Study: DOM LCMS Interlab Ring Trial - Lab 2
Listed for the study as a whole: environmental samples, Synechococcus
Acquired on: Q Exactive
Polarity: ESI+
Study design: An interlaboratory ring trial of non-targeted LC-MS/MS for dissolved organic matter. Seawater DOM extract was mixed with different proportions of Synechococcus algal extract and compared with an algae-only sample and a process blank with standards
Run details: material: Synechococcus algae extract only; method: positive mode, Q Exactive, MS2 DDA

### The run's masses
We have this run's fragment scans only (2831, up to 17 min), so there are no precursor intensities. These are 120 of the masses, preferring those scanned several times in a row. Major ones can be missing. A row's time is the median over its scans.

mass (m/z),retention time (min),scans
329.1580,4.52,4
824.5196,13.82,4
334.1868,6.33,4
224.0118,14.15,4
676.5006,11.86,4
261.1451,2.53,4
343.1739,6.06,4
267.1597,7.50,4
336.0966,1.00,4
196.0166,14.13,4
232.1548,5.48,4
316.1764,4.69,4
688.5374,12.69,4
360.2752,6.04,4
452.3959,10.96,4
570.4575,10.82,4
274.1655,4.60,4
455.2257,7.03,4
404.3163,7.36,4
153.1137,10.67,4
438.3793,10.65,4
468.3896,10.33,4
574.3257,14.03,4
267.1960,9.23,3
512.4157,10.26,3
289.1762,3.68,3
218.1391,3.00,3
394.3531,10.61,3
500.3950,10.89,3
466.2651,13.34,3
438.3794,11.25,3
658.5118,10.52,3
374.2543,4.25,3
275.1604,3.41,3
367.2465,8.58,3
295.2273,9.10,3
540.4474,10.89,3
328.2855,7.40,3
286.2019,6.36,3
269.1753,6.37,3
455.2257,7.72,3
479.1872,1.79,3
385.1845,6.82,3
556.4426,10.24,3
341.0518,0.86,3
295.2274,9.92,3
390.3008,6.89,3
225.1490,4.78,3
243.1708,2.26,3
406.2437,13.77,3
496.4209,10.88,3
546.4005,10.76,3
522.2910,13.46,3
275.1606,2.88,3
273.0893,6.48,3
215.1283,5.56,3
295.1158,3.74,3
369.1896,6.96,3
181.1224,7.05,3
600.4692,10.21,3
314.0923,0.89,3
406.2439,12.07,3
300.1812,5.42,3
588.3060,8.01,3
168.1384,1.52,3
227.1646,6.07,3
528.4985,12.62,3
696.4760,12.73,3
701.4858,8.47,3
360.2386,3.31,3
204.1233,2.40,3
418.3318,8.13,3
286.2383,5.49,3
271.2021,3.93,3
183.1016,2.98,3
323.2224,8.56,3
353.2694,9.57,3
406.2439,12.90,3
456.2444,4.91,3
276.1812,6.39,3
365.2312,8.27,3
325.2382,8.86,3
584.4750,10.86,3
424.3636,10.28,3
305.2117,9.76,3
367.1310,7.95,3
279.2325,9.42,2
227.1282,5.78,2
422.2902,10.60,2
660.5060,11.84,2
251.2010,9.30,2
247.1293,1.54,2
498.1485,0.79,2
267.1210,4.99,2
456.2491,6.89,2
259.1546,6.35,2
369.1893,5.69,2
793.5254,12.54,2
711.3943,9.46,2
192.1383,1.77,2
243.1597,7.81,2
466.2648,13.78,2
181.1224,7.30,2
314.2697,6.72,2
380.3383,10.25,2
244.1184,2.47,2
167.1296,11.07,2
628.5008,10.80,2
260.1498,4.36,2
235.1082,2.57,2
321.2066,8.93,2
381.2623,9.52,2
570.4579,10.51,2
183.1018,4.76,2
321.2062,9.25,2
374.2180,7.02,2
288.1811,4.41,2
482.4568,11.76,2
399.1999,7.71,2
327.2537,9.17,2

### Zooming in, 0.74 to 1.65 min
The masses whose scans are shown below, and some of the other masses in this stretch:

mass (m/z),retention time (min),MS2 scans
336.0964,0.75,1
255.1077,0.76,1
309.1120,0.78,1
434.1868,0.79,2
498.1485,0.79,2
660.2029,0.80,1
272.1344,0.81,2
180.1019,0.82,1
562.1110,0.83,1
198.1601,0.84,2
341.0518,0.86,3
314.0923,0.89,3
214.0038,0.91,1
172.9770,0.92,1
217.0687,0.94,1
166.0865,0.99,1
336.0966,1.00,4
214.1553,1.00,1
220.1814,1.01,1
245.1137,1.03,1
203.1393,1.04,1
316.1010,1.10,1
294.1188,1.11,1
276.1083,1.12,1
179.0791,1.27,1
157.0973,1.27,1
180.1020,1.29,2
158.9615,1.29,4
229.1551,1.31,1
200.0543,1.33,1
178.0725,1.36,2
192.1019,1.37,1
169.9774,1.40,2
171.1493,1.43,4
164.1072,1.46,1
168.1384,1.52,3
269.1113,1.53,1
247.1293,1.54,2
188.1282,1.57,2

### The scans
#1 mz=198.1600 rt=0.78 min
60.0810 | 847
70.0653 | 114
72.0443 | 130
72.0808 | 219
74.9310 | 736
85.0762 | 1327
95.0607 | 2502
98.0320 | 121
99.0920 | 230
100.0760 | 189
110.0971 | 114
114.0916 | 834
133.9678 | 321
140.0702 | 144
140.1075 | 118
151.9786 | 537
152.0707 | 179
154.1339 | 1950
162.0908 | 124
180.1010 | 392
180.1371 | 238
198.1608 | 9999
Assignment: Ion formula probably C10H20N3O+. The call may need more than this one scan.
Fragment ions: 60.0810: C3H10N+; 70.0653: C4H8N+; 72.0443: C3H6NO+; 72.0808: C4H10N+; 85.0762: C4H9N2+; 95.0607: C5H7N2+; 99.0920: C5H11N2+ loss of C5H9NO; 100.0760: C5H10NO+ loss of C5H10N2; 110.0971: C7H12N+ loss of C3H8N2O; 114.0916: C6H12NO+ loss of C4H8N2; 140.1075: C8H14NO+ loss of C2H6N2; 154.1339: C8H16N3+ loss of C2H4O; 198.1608: precursor

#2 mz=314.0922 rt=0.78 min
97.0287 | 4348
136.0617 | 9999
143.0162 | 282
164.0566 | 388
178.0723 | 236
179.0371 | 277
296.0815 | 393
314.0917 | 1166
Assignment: Putatively 5'-Deoxy-5'-(methylsulfinyl)adenosine (C11H15N5O4S, [M+H]+): CS(=O)CC1OC(n2cnc3c(N)ncnc32)C(O)C1O.
Fragment ions: 97.0287: C5H5O2+; 136.0617: C5H6N5+ protonated adenine; 143.0162: C6H7O2S+; 164.0566: C6H6N5O+; 178.0723: C7H8N5O+; 314.0917: precursor

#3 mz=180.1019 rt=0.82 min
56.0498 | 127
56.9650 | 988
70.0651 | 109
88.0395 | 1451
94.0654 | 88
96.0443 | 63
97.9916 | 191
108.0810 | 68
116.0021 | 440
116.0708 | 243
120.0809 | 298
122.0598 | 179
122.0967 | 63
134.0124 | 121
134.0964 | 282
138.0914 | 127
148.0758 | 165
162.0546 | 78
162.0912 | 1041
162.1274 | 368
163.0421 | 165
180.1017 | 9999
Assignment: Likely formula C10H13NO2 ([M+H]+, ion C10H14NO2+).
Fragment ions: 56.0498: C3H6N+; 70.0651: C4H8N+; 88.0395: C3H6NO2+ loss of C7H8; 94.0654: C6H8N+ loss of C4H6O2; 96.0443: C5H6NO+ loss of C5H8O; 108.0810: C7H10N+ loss of C3H4O2; 116.0708: C5H10NO2+ loss of C5H4; 120.0809: C8H10N+ loss of C2H4O2; 122.0598: C7H8NO+ loss of C3H6O; 122.0967: C8H12N+ loss of C2H2O2; 134.0964: C9H12N+ loss of CH2O2; 138.0914: C8H12NO+ loss of C2H2O; 148.0758: C9H10NO+ loss of CH4O; 162.0912: C10H12NO+ loss of H2O; 180.1017: precursor

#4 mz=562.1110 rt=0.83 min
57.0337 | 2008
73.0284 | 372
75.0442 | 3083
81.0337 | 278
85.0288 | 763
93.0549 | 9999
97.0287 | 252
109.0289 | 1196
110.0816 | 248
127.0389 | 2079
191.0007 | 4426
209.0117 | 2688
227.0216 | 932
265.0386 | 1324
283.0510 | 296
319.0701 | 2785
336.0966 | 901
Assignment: By mass alone: 127.0389 C6H7O3+, 109.0289 C6H5O2+, 93.0549 C3H9O3+, 85.0288 C4H5O2+, 75.0442 C3H7O2+, 57.0337 C3H5O+.

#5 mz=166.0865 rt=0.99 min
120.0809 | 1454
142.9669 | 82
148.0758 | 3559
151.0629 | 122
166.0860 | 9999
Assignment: Likely formula C9H11NO2 ([M+H]+, ion C9H12NO2+).
Fragment ions: 120.0809: C8H10N+ loss of CH2O2; 148.0758: C9H10NO+ loss of H2O; 166.0860: precursor

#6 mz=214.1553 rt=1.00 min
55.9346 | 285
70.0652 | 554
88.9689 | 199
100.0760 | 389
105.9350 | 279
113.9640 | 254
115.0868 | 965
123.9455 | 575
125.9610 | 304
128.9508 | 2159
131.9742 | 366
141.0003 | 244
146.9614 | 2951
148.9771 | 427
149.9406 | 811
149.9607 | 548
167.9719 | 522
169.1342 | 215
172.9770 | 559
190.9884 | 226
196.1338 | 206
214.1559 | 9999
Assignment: Ion formula probably C10H20N3O2+. The call may need more than this one scan.

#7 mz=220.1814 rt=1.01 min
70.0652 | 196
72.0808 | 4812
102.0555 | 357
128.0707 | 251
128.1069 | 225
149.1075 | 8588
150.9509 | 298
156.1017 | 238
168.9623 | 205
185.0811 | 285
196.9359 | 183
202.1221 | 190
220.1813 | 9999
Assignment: By mass alone: 149.1075 C9H13N2+, 72.0808 C4H10N+. Candidate ion formulas, none certain: C13H22N3+, score 0.21.

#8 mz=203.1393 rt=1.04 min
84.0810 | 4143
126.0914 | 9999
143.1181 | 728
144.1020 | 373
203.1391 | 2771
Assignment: Composition C9H19N2O3+; not identified further.
Fragment ions: 84.0810: C5H10N+; 126.0914: C7H12NO+ loss of C2H7NO2; 143.1181: C7H15N2O+ loss of C2H4O2; 203.1391: precursor

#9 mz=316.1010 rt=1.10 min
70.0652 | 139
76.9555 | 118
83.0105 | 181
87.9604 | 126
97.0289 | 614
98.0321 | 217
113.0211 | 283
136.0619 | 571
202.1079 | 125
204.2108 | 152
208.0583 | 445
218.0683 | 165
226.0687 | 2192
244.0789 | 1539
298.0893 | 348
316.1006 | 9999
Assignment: Level 3: C11H19NO8 | [M+Na]+ | N-Acetylmuramic Acid or isomer | CC(=O)NC1C(O)OC(CO)C(O)C1OC(C)C(=O)O.
Fragment ions: 83.0105: C2H4NaO2+; 113.0211: C3H6NaO3+; 208.0583: C8H11NNaO4+; 226.0687: C8H13NNaO5+ loss of C3H6O3; 244.0789: C8H15NNaO6+ loss of C3H4O2; 298.0893: C11H17NNaO7+ loss of H2O; 316.1006: precursor

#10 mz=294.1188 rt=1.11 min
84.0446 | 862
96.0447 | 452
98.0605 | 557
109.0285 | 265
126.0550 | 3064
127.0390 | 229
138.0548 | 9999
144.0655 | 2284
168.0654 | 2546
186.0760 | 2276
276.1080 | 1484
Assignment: Elutes with scan 9, and together they fit one molecule, C11H19NO8, as [M+Na]+ there and [M+H]+ here. [M+H]+, C11H19NO8, C(=O)(O)C(C)OC1C(O)C(CO)OC(O)C1NC(C)=O, N-Acetylmuramic Acid [level 2].
Fragment ions: 84.0446: C4H6NO+; 96.0447: C5H6NO+; 98.0605: C5H8NO+; 109.0285: C6H5O2+; 126.0550: C6H8NO2+; 127.0390: C6H7O3+; 138.0548: C7H8NO2+; 144.0655: C6H10NO3+; 168.0654: C8H10NO3+; 186.0760: C8H12NO4+; 276.1080: C11H18NO7+ loss of H2O

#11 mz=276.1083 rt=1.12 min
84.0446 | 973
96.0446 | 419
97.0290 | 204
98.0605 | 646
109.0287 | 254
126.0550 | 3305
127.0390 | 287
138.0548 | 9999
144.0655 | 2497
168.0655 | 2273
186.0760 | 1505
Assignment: Comes out with scan 10, and the two masses fit one molecule, C11H19NO8, as [M+H]+ there and [M+H-H2O]+ here. That would make the ion C11H18NO7+.
Fragment ions: 84.0446: C4H6NO+; 96.0446: C5H6NO+; 98.0605: C5H8NO+; 126.0550: C6H8NO2+; 138.0548: C7H8NO2+; 144.0655: C6H10NO3+; 168.0655: C8H10NO3+; 186.0760: C8H12NO4+ loss of C3H6O3

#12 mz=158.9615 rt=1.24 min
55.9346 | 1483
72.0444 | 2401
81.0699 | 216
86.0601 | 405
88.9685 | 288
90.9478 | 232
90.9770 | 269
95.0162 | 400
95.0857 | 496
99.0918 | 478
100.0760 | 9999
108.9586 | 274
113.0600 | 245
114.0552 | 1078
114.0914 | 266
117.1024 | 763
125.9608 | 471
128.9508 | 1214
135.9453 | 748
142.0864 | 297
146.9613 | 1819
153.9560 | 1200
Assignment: Likely salt cluster ion.

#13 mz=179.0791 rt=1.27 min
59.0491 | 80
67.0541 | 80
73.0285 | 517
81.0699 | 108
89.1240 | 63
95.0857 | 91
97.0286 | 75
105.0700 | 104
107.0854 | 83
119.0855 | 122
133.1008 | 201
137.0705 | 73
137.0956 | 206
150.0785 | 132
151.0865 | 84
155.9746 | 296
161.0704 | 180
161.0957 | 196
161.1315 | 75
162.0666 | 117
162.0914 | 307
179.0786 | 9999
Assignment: Composition C7H12N2NaO2+; not identified further. Another ion of the same compound would help confirm this.

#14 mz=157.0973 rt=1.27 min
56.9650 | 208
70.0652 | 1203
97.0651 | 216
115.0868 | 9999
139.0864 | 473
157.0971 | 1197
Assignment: Likely formula C7H12N2O2 ([M+H]+, ion C7H13N2O2+).
Chance of each structure for C7H12N2O2 [M+H]+: CC(=O)NC1CCCNC1=O, p=0.33; something else, p=0.67
Fragment ions: 70.0652: C4H8N+ loss of C3H5NO2; 115.0868: C5H11N2O+ loss of C2H2O; 139.0864: C7H11N2O+ loss of H2O; 157.0971: precursor

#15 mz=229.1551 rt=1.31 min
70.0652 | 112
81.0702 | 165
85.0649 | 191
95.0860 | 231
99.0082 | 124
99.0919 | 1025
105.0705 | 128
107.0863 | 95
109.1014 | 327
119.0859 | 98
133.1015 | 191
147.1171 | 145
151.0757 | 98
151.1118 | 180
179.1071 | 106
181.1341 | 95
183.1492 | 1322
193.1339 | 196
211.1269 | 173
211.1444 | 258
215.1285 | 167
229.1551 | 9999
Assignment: Likely formula C11H20N2O3 ([M+H]+, ion C11H21N2O3+).
Fragment ions: 70.0652: C4H8N+; 81.0702: C6H9+; 85.0649: C5H9O+; 95.0860: C7H11+; 99.0082: C4H3O3+; 99.0919: C5H11N2+; 105.0705: C8H9+; 107.0863: C8H11+; 109.1014: C8H13+; 119.0859: C9H11+; 133.1015: C10H13+; 151.0757: C9H11O2+; 151.1118: C10H15O+ loss of CH6N2O2; 181.1341: C10H17N2O+ loss of CH4O2; 183.1492: C10H19N2O+ loss of CH2O2; 193.1339: C11H17N2O+ loss of 2 H2O; 211.1444: C11H19N2O2+ loss of H2O; 229.1551: precursor

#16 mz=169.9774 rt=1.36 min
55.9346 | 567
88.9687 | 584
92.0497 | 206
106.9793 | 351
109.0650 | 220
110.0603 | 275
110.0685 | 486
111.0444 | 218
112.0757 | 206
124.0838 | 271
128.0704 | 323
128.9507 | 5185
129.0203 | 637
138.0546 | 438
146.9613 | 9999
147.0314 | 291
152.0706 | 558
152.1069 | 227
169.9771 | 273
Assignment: Likely inorganic or metal-containing ion.

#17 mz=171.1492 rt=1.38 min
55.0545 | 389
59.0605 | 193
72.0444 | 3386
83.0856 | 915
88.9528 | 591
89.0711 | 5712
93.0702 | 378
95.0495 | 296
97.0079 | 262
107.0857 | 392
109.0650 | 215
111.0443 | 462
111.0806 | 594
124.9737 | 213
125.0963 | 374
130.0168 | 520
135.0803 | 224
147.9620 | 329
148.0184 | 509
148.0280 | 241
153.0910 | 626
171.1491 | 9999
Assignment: Likely formula C9H18N2O ([M+H]+, ion C9H19N2O+).
Chance of each structure for C9H18N2O [M+H]+: 3-Cyclohexyl-1,1-dimethylurea, CN(C)C(=O)NC1CCCCC1, p=0.24; something else, p=0.76
Fragment ions: 55.0545: C4H7+; 72.0444: C3H6NO+ loss of C6H13N; 83.0856: C6H11+ loss of C3H8N2O; 89.0711: C3H9N2O+ loss of C6H10; 93.0702: C7H9+; 107.0857: C8H11+; 111.0806: C7H11O+ loss of C2H8N2; 171.1491: precursor

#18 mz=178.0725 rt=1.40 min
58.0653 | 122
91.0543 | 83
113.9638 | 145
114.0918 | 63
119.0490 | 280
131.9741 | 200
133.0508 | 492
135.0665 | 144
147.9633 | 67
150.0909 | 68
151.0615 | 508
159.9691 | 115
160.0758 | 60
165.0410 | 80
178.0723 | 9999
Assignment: Ion formula probably C7H8N5O+.

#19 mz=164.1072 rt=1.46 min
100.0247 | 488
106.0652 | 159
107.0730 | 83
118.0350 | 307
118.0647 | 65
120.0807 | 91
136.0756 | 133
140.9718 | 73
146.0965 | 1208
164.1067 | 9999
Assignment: Likely formula C10H13NO ([M+H]+, ion C10H14NO+).
Fragment ions: 106.0652: C7H8N+ loss of C3H6O; 118.0647: C8H8N+ loss of C2H6O; 120.0807: C8H10N+ loss of C2H4O; 136.0756: C8H10NO+ loss of C2H4; 146.0965: C10H12N+ loss of H2O; 164.1067: precursor

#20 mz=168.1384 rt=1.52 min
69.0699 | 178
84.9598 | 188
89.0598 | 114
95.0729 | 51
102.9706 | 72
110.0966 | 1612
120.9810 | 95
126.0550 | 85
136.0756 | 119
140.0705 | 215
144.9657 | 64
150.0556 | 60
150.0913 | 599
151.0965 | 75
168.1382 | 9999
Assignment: Ion formula probably C10H18NO+.
Fragment ions: 69.0699: C5H9+ loss of C5H9NO; 110.0966: C7H12N+ loss of C3H6O; 168.1382: precursor

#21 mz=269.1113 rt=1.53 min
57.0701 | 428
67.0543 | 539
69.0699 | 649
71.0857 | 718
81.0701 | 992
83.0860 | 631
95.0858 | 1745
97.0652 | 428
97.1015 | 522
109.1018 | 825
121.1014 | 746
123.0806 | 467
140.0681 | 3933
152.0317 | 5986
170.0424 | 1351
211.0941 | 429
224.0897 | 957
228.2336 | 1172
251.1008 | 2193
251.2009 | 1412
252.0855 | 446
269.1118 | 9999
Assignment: Tentatively gamma-glutamylvaline, CC(C)C(NC(=O)CCC(N)C(=O)O)C(=O)O (C10H18N2O5, [M+Na]+). Likely class: Carboxylic acids and derivatives. Another ion of the same compound would help confirm this.
Fragment ions: 57.0701: C4H9+; 67.0543: C5H7+; 69.0699: C5H9+; 71.0857: C5H11+; 81.0701: C6H9+; 83.0860: C6H11+; 95.0858: C7H11+; 97.0652: C6H9O+; 97.1015: C7H13+; 109.1018: C8H13+; 140.0681: C5H11NNaO2+; 152.0317: C5H7NNaO3+; 170.0424: C5H9NNaO4+ loss of C5H9NO; 211.0941: C9H16NaO4+ loss of CH2N2O; 224.0897: C9H15NNaO4+ loss of CH3NO; 251.1008: C10H16N2NaO4+ loss of H2O; 252.0855: C10H15NNaO5+ loss of NH3; 269.1118: precursor

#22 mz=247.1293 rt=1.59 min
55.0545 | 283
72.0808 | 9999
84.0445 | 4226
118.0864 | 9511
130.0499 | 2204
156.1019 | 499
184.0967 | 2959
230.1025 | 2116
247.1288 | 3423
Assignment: Appears at about the same time as scan 21, and the two masses fit one molecule, C10H18N2O5, as [M+Na]+ there and [M+H]+ here. [M+H]+ of C10H18N2O5, probably gamma-glutamylvaline, CC(C)C(NC(=O)CCC(N)C(=O)O)C(=O)O. Likely class: Carboxylic acids and derivatives.
Chance of each structure for C10H18N2O5 [M+H]+: gamma-glutamylvaline, CC(C)C(NC(=O)CCC(N)C(=O)O)C(=O)O, p=0.71; 2-amino-5-[[(1S)-1-carboxybutyl]amino]-5-oxopentanoic acid, CCCC(NC(=O)CCC(N)C(=O)O)C(=O)O, p=0.04; something else, p=0.25
Fragment ions: 72.0808: C4H10N+ valine immonium; 84.0445: C4H6NO+; 118.0864: C5H12NO2+ (*NC(C(=O)O)C(C)C); 130.0499: C5H8NO3+ (*C(=O)CCC(N)C(=O)O); 156.1019: C8H14NO2+ loss of C2H5NO3; 184.0967: C9H14NO3+ loss of CH5NO2; 230.1025: C10H16NO5+ loss of NH3; 247.1288: precursor

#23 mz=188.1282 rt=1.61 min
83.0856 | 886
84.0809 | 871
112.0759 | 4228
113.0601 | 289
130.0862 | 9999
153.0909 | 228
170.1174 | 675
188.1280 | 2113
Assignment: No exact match. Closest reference: 1-Acetylpiperidine-4-carboxylic acid, CC(=O)N1CCC(C(=O)O)CC1 ([M+H]+ 172.0968), shifted by +16.0313 (+CH4). So [M+H]+ of C9H17NO3. The scaffold is a hypothesis.
Fragment ions: 83.0856: C6H11+; 84.0809: C5H10N+; 112.0759: C6H10NO+ loss of C3H8O2; 130.0862: C6H12NO2+ loss of C3H6O; 170.1174: C9H16NO2+ loss of H2O; 188.1280: precursor

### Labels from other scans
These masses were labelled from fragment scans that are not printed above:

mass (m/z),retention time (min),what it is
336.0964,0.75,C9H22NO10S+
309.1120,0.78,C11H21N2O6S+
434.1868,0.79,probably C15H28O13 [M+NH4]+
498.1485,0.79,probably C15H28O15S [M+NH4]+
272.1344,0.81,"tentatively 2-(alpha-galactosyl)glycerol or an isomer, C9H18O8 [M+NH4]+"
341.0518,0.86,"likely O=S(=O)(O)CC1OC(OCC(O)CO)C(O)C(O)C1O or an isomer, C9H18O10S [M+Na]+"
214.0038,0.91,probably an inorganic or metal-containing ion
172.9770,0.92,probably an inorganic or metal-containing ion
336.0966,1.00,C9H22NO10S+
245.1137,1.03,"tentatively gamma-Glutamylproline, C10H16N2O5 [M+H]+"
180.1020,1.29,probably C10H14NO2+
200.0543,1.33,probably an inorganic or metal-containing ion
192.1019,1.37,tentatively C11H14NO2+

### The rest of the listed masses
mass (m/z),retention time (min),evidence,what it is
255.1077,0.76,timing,probably [M+H]+ of the molecule that gives 272.1344 (tentatively 2-(alpha-galactosyl)glycerol or an isomer)
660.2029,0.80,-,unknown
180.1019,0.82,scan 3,probably C10H13NO2 [M+H]+
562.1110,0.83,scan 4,unknown
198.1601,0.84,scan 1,tentatively C10H20N3O+
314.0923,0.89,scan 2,"putatively 5'-Deoxy-5'-(methylsulfinyl)adenosine, C11H15N5O4S [M+H]+"
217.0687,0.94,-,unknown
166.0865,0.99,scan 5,probably C9H11NO2 [M+H]+
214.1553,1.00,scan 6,tentatively C10H20N3O2+
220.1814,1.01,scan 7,unknown
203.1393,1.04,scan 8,C9H19N2O3+
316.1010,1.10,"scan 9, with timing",probably [M+Na]+ of the molecule that gives 294.1188 (putatively N-Acetylmuramic Acid)
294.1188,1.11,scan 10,"putatively N-Acetylmuramic Acid, C11H19NO8 [M+H]+"
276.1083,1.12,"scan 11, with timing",probably [M+H-H2O]+ of the molecule that gives 294.1188 (putatively N-Acetylmuramic Acid)
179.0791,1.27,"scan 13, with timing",probably [M+Na]+ of the molecule that gives 157.0973 (C7H12N2O2)
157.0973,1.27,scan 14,probably C7H12N2O2 [M+H]+
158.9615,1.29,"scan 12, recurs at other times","probably a salt cluster ion (perhaps background, or a peak's tail)"
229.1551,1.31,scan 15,probably C11H20N2O3 [M+H]+
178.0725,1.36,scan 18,tentatively C7H8N5O+
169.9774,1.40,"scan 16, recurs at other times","probably an inorganic or metal-containing ion (perhaps background, or a peak's tail)"
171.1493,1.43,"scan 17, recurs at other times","probably C9H18N2O [M+H]+ (perhaps background, or a peak's tail)"
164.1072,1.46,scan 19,probably C10H13NO [M+H]+
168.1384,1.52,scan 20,tentatively C10H18NO+
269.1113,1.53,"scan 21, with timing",probably [M+Na]+ of the molecule that gives 247.1293 (likely gamma-glutamylvaline)
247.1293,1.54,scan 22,"likely gamma-glutamylvaline, C10H18N2O5 [M+H]+"
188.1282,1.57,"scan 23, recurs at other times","probably C9H17NO3 [M+H]+ (perhaps background, or a peak's tail)"

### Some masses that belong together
- At 0.81 min, 2 masses probably come from one molecule, tentatively 2-(alpha-galactosyl)glycerol or an isomer (C9H18O8): 272.1344 [M+NH4]+ and 255.1077 [M+H]+.
- At 1.11 min, 3 masses probably come from one molecule, putatively N-Acetylmuramic Acid (C11H19NO8): 294.1188 [M+H]+, 316.1010 [M+Na]+ and 276.1083 [M+H-H2O]+.
- At 1.27 min, 2 masses probably come from one molecule, C7H12N2O2: 157.0973 [M+H]+ and 179.0791 [M+Na]+.
- At 1.54 min, 2 masses probably come from one molecule, likely gamma-glutamylvaline (C10H18N2O5): 247.1293 [M+H]+ and 269.1113 [M+Na]+.